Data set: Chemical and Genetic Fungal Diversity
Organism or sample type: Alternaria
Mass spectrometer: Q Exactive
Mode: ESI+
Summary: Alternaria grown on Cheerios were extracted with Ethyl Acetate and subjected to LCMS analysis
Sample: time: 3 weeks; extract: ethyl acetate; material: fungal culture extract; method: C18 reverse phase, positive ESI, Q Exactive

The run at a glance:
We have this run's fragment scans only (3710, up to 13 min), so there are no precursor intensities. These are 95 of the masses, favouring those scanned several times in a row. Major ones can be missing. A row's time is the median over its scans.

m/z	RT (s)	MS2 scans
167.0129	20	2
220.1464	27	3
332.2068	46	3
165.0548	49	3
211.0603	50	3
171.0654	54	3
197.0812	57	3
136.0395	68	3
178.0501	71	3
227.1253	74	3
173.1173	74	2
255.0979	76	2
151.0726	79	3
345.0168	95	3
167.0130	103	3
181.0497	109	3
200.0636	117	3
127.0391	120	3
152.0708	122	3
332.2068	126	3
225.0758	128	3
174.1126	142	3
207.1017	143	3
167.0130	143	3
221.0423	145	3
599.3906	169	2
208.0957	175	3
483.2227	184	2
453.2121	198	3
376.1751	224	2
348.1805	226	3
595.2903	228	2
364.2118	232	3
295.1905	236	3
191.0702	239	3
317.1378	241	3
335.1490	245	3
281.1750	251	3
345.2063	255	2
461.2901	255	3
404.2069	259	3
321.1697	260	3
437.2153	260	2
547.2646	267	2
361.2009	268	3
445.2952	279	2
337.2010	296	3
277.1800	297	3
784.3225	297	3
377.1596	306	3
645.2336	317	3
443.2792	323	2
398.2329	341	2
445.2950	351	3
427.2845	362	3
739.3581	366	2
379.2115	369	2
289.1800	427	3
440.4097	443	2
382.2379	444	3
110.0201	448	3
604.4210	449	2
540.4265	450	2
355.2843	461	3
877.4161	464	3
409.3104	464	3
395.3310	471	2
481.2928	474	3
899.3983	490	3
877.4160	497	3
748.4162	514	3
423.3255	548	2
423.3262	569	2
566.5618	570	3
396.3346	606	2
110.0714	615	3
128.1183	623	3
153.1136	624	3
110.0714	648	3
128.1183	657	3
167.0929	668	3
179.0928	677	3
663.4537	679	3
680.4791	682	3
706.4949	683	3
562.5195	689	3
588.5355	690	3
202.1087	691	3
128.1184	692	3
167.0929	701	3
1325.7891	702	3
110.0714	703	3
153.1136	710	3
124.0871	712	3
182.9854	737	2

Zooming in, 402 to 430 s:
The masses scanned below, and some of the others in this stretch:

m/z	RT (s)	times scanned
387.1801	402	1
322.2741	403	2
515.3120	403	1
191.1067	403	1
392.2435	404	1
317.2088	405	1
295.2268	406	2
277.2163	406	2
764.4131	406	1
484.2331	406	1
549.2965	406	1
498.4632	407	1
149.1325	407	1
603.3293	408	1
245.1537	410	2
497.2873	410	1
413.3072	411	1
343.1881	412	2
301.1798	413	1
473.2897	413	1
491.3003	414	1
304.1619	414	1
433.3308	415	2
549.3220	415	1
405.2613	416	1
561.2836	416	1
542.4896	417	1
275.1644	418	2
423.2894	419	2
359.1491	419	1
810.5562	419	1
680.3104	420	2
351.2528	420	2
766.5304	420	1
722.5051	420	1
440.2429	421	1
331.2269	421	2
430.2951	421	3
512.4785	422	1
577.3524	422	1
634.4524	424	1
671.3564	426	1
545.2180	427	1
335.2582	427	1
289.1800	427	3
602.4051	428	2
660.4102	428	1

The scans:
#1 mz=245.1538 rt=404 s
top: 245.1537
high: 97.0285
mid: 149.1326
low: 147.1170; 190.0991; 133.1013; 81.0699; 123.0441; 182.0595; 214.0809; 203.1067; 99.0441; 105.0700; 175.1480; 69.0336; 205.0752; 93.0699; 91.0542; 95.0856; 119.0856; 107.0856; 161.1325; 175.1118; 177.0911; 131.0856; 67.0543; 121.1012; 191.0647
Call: Composition C16H21O2+; not identified further. Confidence 0.99.
Peak formulas, by exact mass: 245.1537 = precursor; 203.1067 = C13H15O2+; 177.0911 = C11H13O2+; 175.1480 = C13H19+; 175.1118 = C12H15O+; 161.1325 = C12H17+; 149.1326 = C11H17+; 147.1170 = C11H15+; 133.1013 = C10H13+; 131.0856 = C10H11+; 123.0441 = C7H7O2+; 119.0856 = C9H11+; 107.0856 = C8H11+; 105.0700 = C8H9+; 99.0441 = C5H7O2+; 97.0285 = C5H5O2+; 95.0856 = C7H11+; 93.0699 = C7H9+; 91.0542 = C7H7+; 81.0699 = C6H9+; 69.0336 = C4H5O+

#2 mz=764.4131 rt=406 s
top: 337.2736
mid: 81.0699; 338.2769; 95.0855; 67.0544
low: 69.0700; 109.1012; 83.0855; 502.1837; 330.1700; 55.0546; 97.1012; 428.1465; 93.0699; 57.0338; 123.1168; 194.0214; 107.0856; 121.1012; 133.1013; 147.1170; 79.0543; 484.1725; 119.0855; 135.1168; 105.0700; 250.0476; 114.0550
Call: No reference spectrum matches. Formula: undetermined. By mass alone: 109.1012 C8H13+, 95.0855 C7H11+, 83.0855 C6H11+, 81.0699 C6H9+, 69.0700 C5H9+, 67.0544 C5H7+.

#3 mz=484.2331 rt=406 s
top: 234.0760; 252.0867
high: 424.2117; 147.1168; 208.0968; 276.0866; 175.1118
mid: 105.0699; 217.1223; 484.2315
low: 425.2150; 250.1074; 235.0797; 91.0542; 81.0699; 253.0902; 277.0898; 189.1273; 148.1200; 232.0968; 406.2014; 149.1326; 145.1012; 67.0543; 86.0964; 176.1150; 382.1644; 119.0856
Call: Composition C27H34NO7+; not identified further. Confidence 0.94.
Peak formulas, by exact mass: 484.2315 = precursor; 424.2117 = C25H30NO5+; 276.0866 = C14H14NO5+; 252.0867 = C12H14NO5+; 250.1074 = C13H16NO4+; 234.0760 = C12H12NO4+; 217.1223 = C14H17O2+; 208.0968 = C11H14NO3+; 189.1273 = C13H17O+; 175.1118 = C12H15O+; 147.1168 = C11H15+; 105.0699 = C8H9+; 91.0542 = C7H7+; 81.0699 = C6H9+

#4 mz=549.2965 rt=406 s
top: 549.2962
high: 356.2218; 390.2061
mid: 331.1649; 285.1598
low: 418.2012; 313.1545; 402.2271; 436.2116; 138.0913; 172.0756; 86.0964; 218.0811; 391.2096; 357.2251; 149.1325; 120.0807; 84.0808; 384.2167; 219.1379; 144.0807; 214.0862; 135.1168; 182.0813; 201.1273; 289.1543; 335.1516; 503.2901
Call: Best formula C32H40N2O6 as [M+H]+; not identified further.
Peak formulas, by exact mass: 549.2962 = precursor; 503.2901 = C31H39N2O4+; 436.2116 = C26H30NO5+; 418.2012 = C26H28NO4+; 402.2271 = C23H32NO5+; 390.2061 = C25H28NO3+; 384.2167 = C23H30NO4+; 356.2218 = C22H30NO3+; 331.1649 = C18H23N2O4+; 313.1545 = C18H21N2O3+; 289.1543 = C16H21N2O3+; 285.1598 = C17H21N2O2+; 219.1379 = C14H19O2+; 218.0811 = C12H12NO3+; 214.0862 = C13H12NO2+; 201.1273 = C14H17O+; 182.0813 = C9H12NO3+; 172.0756 = C11H10NO+; 149.1325 = C11H17+; 144.0807 = C10H10N+; 138.0913 = C8H12NO+; 135.1168 = C10H15+; 120.0807 = C8H10N+; 86.0964 = C5H12N+; 84.0808 = C5H10N+

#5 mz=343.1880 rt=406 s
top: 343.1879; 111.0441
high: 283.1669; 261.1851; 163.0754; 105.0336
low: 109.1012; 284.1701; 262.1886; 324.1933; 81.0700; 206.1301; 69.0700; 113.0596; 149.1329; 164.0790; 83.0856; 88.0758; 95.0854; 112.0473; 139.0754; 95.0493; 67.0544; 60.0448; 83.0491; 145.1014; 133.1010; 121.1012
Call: Likely formula C19H28O4 ([M+Na]+, ion C19H28NaO4+). Confidence 0.97.
Peak formulas, by exact mass: 343.1879 = precursor; 283.1669 = C17H24NaO2+; 261.1851 = C17H25O2+; 163.0754 = C10H11O2+; 111.0441 = C6H7O2+; 109.1012 = C8H13+; 105.0336 = C7H5O+; 81.0700 = C6H9+

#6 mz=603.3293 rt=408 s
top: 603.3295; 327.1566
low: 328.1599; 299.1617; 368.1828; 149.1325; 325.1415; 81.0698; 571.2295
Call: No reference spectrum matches. Tentative formulas, best first: C30H52O10P+ 0.42.

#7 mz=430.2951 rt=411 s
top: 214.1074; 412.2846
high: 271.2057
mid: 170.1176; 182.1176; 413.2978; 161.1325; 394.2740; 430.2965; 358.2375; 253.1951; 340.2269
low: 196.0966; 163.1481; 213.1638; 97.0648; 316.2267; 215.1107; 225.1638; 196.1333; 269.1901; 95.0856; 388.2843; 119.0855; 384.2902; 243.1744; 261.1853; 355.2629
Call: Level 3: C26H39NO4 | [M+H]+ | CCC(C)c1c(O)c(C(=O)C2C3C(C)CC(C)CC3C=CC2C2(C)OC2C)c(O)n1C or isomer.
Peak formulas, by exact mass: 430.2965 = precursor; 412.2846 = C26H38NO3+; 394.2740 = C26H36NO2+; 388.2843 = C24H38NO3+; 384.2902 = C25H38NO2+; 358.2375 = C22H32NO3+; 340.2269 = C22H30NO2+; 316.2267 = C20H30NO2+; 261.1853 = C17H25O2+; 243.1744 = C17H23O+; 225.1638 = C17H21+; 214.1074 = C10H16NO4+; 213.1638 = C16H21+; 196.1333 = C11H18NO2+; 196.0966 = C10H14NO3+; 182.1176 = C10H16NO2+; 170.1176 = C9H16NO2+; 163.1481 = C12H19+; 161.1325 = C12H17+; 119.0855 = C9H11+; 97.0648 = C6H9O+; 95.0856 = C7H11+

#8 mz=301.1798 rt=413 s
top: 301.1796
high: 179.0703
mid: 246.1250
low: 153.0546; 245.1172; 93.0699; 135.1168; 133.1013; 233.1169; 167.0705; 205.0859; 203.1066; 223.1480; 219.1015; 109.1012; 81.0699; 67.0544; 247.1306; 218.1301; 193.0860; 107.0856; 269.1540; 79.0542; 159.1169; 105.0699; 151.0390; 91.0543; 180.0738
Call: Composition C19H25O3+; not identified further. Confidence 1.00.
Peak formulas, by exact mass: 301.1796 = precursor; 269.1540 = C18H21O2+; 246.1250 = C15H18O3+•; 245.1172 = C15H17O3+; 233.1169 = C14H17O3+; 223.1480 = C17H19+; 219.1015 = C13H15O3+; 205.0859 = C12H13O3+; 203.1066 = C13H15O2+; 193.0860 = C11H13O3+; 179.0703 = C10H11O3+; 167.0705 = C9H11O3+; 159.1169 = C12H15+; 153.0546 = C8H9O3+; 151.0390 = C8H7O3+; 135.1168 = C10H15+; 133.1013 = C10H13+; 109.1012 = C8H13+; 107.0856 = C8H11+; 105.0699 = C8H9+; 93.0699 = C7H9+; 91.0543 = C7H7+; 81.0699 = C6H9+; 79.0542 = C6H7+; 67.0544 = C5H7+

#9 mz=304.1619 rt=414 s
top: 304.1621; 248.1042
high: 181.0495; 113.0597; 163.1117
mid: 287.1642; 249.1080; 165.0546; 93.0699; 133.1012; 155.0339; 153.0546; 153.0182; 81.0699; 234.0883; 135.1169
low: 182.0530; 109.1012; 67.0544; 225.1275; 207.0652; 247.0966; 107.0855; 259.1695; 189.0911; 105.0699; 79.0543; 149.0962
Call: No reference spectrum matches. Formula: undetermined. By mass alone: 163.1117 C11H15O+, 153.0546 C8H9O3+, 149.0962 C10H13O+, 135.1169 C10H15+, 133.1012 C10H13+, 113.0597 C6H9O2+, 109.1012 C8H13+, 107.0855 C8H11+, 105.0699 C8H9+, 93.0699 C7H9+, 81.0699 C6H9+, 79.0543 C6H7+, 67.0544 C5H7+.

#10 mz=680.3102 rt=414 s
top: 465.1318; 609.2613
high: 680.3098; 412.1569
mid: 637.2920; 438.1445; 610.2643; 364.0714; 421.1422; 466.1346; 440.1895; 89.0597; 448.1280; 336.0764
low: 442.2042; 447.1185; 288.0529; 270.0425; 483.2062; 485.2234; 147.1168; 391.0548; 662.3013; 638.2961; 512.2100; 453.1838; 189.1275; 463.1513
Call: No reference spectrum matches. Formula: undetermined. By mass alone: 147.1168 C11H15+, 89.0597 C4H9O2+.

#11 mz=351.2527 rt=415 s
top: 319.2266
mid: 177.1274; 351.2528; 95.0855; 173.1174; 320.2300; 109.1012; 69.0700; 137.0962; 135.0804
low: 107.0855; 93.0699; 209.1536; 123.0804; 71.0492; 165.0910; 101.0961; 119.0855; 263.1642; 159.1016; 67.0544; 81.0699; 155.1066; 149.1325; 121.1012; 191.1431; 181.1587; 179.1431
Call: Likely formula C21H34O4 ([M+H]+, ion C21H35O4+). Confidence 0.81.
Peak formulas, by exact mass: 351.2528 = precursor; 319.2266 = C20H31O3+; 263.1642 = C16H23O3+; 209.1536 = C13H21O2+; 191.1431 = C13H19O+; 181.1587 = C12H21O+; 177.1274 = C12H17O+; 173.1174 = C9H17O3+; 165.0910 = C10H13O2+; 159.1016 = C8H15O3+; 155.1066 = C9H15O2+; 149.1325 = C11H17+; 137.0962 = C9H13O+; 135.0804 = C9H11O+; 123.0804 = C8H11O+; 121.1012 = C9H13+; 119.0855 = C9H11+; 109.1012 = C8H13+; 107.0855 = C8H11+; 101.0961 = C6H13O+; 95.0855 = C7H11+; 93.0699 = C7H9+; 81.0699 = C6H9+; 71.0492 = C4H7O+; 69.0700 = C5H9+; 67.0544 = C5H7+

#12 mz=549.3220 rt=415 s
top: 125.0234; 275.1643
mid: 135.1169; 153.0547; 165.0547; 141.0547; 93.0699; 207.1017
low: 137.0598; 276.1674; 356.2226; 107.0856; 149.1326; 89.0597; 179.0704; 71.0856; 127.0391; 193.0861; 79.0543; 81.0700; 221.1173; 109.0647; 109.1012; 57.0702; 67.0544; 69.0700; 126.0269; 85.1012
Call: The ion at 275.1643 would be the monomer if this is a proton-bound dimer. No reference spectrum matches. Tentative formulas, best first: C34H45O6+ 0.49. By mass alone: 153.0547 C8H9O3+, 149.1326 C11H17+, 141.0547 C7H9O3+, 137.0598 C8H9O2+, 135.1169 C10H15+, 127.0391 C6H7O3+, 125.0234 C6H5O3+, 107.0856 C8H11+, 93.0699 C7H9+, 89.0597 C4H9O2+, 71.0856 C5H11+.

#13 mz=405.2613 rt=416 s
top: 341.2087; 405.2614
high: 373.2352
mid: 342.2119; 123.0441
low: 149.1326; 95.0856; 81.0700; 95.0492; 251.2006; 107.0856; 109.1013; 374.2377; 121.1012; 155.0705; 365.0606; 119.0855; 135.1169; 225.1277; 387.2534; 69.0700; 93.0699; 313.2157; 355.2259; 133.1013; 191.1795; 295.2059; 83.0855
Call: Likely formula C22H38O5 ([M+Na]+, ion C22H38NaO5+). Confidence 0.79.
Candidates for C22H38O5 [M+Na]+, with the chance of each: 0.12 CCCCCC(C=CC1C(OC)CC(=O)C1CCCCCCC(=O)O)OC; 0.88 not listed
Peak formulas, by exact mass: 405.2614 = precursor; 373.2352 = C21H34NaO4+; 251.2006 = C16H27O2+; 149.1326 = C11H17+; 123.0441 = C7H7O2+; 121.1012 = C9H13+; 109.1013 = C8H13+; 107.0856 = C8H11+; 95.0856 = C7H11+; 95.0492 = C6H7O+; 81.0700 = C6H9+

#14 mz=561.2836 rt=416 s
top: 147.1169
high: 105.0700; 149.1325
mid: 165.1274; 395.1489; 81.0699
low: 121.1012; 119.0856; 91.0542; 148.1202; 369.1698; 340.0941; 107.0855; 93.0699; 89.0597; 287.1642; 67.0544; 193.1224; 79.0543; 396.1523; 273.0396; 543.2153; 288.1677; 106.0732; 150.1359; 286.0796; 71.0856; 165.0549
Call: Ion formula probably C32H42NaO7+. A better scan would help confirm this. Confidence 0.66.
Peak formulas, by exact mass: 395.1489 = C23H23O6+; 369.1698 = C22H25O5+; 165.1274 = C11H17O+; 149.1325 = C11H17+; 147.1169 = C11H15+; 121.1012 = C9H13+; 119.0856 = C9H11+; 107.0855 = C8H11+; 105.0700 = C8H9+; 93.0699 = C7H9+; 91.0542 = C7H7+; 81.0699 = C6H9+

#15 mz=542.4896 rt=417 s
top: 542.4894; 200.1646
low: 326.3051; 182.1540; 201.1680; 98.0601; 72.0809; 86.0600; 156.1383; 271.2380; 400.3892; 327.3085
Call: Ion formula probably C31H64N3O4+. Confidence 0.58.
Peak formulas, by exact mass: 542.4894 = precursor; 326.3051 = C20H40NO2+; 200.1646 = C11H22NO2+; 182.1540 = C11H20NO+

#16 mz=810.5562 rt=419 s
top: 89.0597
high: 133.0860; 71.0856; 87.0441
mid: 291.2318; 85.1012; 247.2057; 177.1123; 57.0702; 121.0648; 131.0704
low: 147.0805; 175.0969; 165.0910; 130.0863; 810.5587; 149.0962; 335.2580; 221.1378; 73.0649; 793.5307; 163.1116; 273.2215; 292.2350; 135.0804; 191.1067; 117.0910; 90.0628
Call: [M+NH4]+ of C41H76O14; a weak lead is CCCCCCCCCc1ccc(OCCOCCOCCOCCOCCOCCOCCOCCOCCOCCOCCOCCOCCO)cc1 or something close to it. Confidence 0.52.
Candidates for C41H76O14 [M+NH4]+, with the chance of each: 0.23 CCCCCCCCCc1ccc(OCCOCCOCCOCCOCCOCCOCCOCCOCCOCCOCCOCCOCCO)cc1; 0.05 CCCCCCC(C)(C)c1ccc(OCCOCCOCCOCCOCCOCCOCCOCCOCCOCCOCCOCCOCCO)cc1; 0.05 CCC(C)CCC(CC)c1ccc(OCCOCCOCCOCCOCCOCCOCCOCCOCCOCCOCCOCCOCCO)cc1; 0.03 CCCCCC(C)(CC)c1ccc(OCCOCCOCCOCCOCCOCCOCCOCCOCCOCCOCCOCCOCCO)cc1; 0.64 not listed
Peak formulas, by exact mass: 810.5587 = precursor; 335.2580 = C21H35O3+; 291.2318 = C19H31O2+; 247.2057 = C17H27O+; 177.1123 = C8H17O4+; 175.0969 = C8H15O4+; 165.0910 = C10H13O2+; 149.0962 = C10H13O+; 147.0805 = C10H11O+; 133.0860 = C6H13O3+; 131.0704 = C6H11O3+; 121.0648 = C8H9O+; 89.0597 = C4H9O2+; 87.0441 = C4H7O2+; 85.1012 = C6H13+; 71.0856 = C5H11+; 57.0702 = C4H9+

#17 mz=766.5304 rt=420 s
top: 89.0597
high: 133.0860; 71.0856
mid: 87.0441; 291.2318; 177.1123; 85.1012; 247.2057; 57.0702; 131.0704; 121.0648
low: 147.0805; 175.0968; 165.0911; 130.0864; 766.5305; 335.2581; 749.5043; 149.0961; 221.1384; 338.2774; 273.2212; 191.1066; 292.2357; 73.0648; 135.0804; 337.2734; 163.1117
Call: [M+NH4]+ of C39H72O13; a weak lead is CCCCCCCCCc1ccc(OCCOCCOCCOCCOCCOCCOCCOCCOCCOCCOCCOCCO)cc1 or something close to it. Confidence 0.52.
Candidates for C39H72O13 [M+NH4]+, with the chance of each: 0.33 CCCCCCCCCc1ccc(OCCOCCOCCOCCOCCOCCOCCOCCOCCOCCOCCOCCO)cc1; 0.04 CCCCCCC(C)(C)c1ccc(OCCOCCOCCOCCOCCOCCOCCOCCOCCOCCOCCOCCO)cc1; 0.63 not listed
Peak formulas, by exact mass: 766.5305 = precursor; 749.5043 = C39H73O13+; 335.2581 = C21H35O3+; 291.2318 = C19H31O2+; 247.2057 = C17H27O+; 177.1123 = C8H17O4+; 175.0968 = C8H15O4+; 165.0911 = C10H13O2+; 149.0961 = C10H13O+; 147.0805 = C10H11O+; 133.0860 = C6H13O3+; 131.0704 = C6H11O3+; 121.0648 = C8H9O+; 89.0597 = C4H9O2+; 87.0441 = C4H7O2+; 85.1012 = C6H13+; 71.0856 = C5H11+; 57.0702 = C4H9+

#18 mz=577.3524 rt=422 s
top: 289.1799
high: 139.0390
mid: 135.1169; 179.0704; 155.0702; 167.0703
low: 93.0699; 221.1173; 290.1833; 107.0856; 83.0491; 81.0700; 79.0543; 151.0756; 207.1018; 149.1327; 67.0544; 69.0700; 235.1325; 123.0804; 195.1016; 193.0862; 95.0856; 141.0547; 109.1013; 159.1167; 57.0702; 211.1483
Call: Composition C36H49O6+; not identified further. Confidence 0.94. Class: Pyrans.
Peak formulas, by exact mass: 289.1799 = C18H25O3+; 221.1173 = C13H17O3+; 207.1018 = C12H15O3+; 179.0704 = C10H11O3+; 167.0703 = C9H11O3+; 155.0702 = C8H11O3+; 151.0756 = C9H11O2+; 149.1327 = C11H17+; 139.0390 = C7H7O3+; 135.1169 = C10H15+; 107.0856 = C8H11+; 93.0699 = C7H9+; 83.0491 = C5H7O+; 81.0700 = C6H9+; 79.0543 = C6H7+

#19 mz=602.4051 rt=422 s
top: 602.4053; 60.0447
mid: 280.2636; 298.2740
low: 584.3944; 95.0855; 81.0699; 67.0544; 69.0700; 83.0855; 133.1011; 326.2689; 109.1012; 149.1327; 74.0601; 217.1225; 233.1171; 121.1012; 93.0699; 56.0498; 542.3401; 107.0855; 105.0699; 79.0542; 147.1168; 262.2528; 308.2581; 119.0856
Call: Ion formula probably C35H56NO7+. Confidence 0.81.
Peak formulas, by exact mass: 602.4053 = precursor; 584.3944 = C35H54NO6+; 298.2740 = C18H36NO2+; 280.2636 = C18H34NO+; 133.1011 = C10H13+; 95.0855 = C7H11+; 83.0855 = C6H11+; 81.0699 = C6H9+; 69.0700 = C5H9+; 67.0544 = C5H7+; 60.0447 = C2H6NO+

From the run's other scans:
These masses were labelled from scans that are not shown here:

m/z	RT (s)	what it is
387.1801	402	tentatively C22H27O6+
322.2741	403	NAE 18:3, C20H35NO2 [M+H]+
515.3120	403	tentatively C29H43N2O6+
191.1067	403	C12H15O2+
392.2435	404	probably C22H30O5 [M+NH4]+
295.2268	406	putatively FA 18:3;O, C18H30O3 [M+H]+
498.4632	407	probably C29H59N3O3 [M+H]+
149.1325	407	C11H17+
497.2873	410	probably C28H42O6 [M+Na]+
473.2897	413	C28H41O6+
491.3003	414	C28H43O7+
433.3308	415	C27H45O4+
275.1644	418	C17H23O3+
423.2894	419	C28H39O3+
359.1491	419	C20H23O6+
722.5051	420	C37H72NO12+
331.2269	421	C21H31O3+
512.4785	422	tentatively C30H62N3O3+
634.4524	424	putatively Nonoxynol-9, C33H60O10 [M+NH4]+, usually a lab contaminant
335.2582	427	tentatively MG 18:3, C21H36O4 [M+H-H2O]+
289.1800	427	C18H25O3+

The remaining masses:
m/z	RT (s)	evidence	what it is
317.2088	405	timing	probably [M+Na]+ of the molecule that gives 295.2268 (putatively FA 18:3;O)
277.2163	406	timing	probably [M+H-H2O]+ of the molecule that gives 295.2268 (putatively FA 18:3;O)
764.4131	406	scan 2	unknown
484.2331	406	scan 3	C27H34NO7+
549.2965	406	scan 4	probably C32H40N2O6 [M+H]+
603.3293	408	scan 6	unknown
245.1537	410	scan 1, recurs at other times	C16H21O2+ (perhaps background, or a peak's tail)
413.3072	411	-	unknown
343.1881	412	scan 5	probably C19H28O4 [M+Na]+
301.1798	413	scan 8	C19H25O3+
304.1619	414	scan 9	unknown
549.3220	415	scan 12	unknown
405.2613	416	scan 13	probably C22H38O5 [M+Na]+
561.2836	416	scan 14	tentatively C32H42NaO7+
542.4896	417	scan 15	tentatively C31H64N3O4+
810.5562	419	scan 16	tentatively CCCCCCCCCc1ccc(OCCOCCOCCOCCOCCOCCOCCOCCOCCOCCOCCOCCOCCO)cc1 or an isomer, C41H76O14 [M+NH4]+, usually a lab contaminant
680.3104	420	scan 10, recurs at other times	unknown (perhaps background, or a peak's tail)
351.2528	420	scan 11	probably C21H34O4 [M+H]+
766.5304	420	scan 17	tentatively CCCCCCCCCc1ccc(OCCOCCOCCOCCOCCOCCOCCOCCOCCOCCOCCOCCO)cc1 or an isomer, C39H72O13 [M+NH4]+, usually a lab contaminant
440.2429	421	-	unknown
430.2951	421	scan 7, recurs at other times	tentatively CCC(C)c1c(O)c(C(=O)C2C3C(C)CC(C)CC3C=CC2C2(C)OC2C)c(O)n1C or an isomer, C26H39NO4 [M+H]+ (perhaps background, or a peak's tail)
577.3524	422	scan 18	C36H49O6+
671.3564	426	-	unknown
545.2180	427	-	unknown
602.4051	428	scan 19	tentatively C35H56NO7+
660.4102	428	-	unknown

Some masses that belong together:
- At 406 s, 3 masses probably come from one molecule, putatively FA 18:3;O (C18H30O3): 295.2268 [M+H]+, 317.2088 [M+Na]+ and 277.2163 [M+H-H2O]+.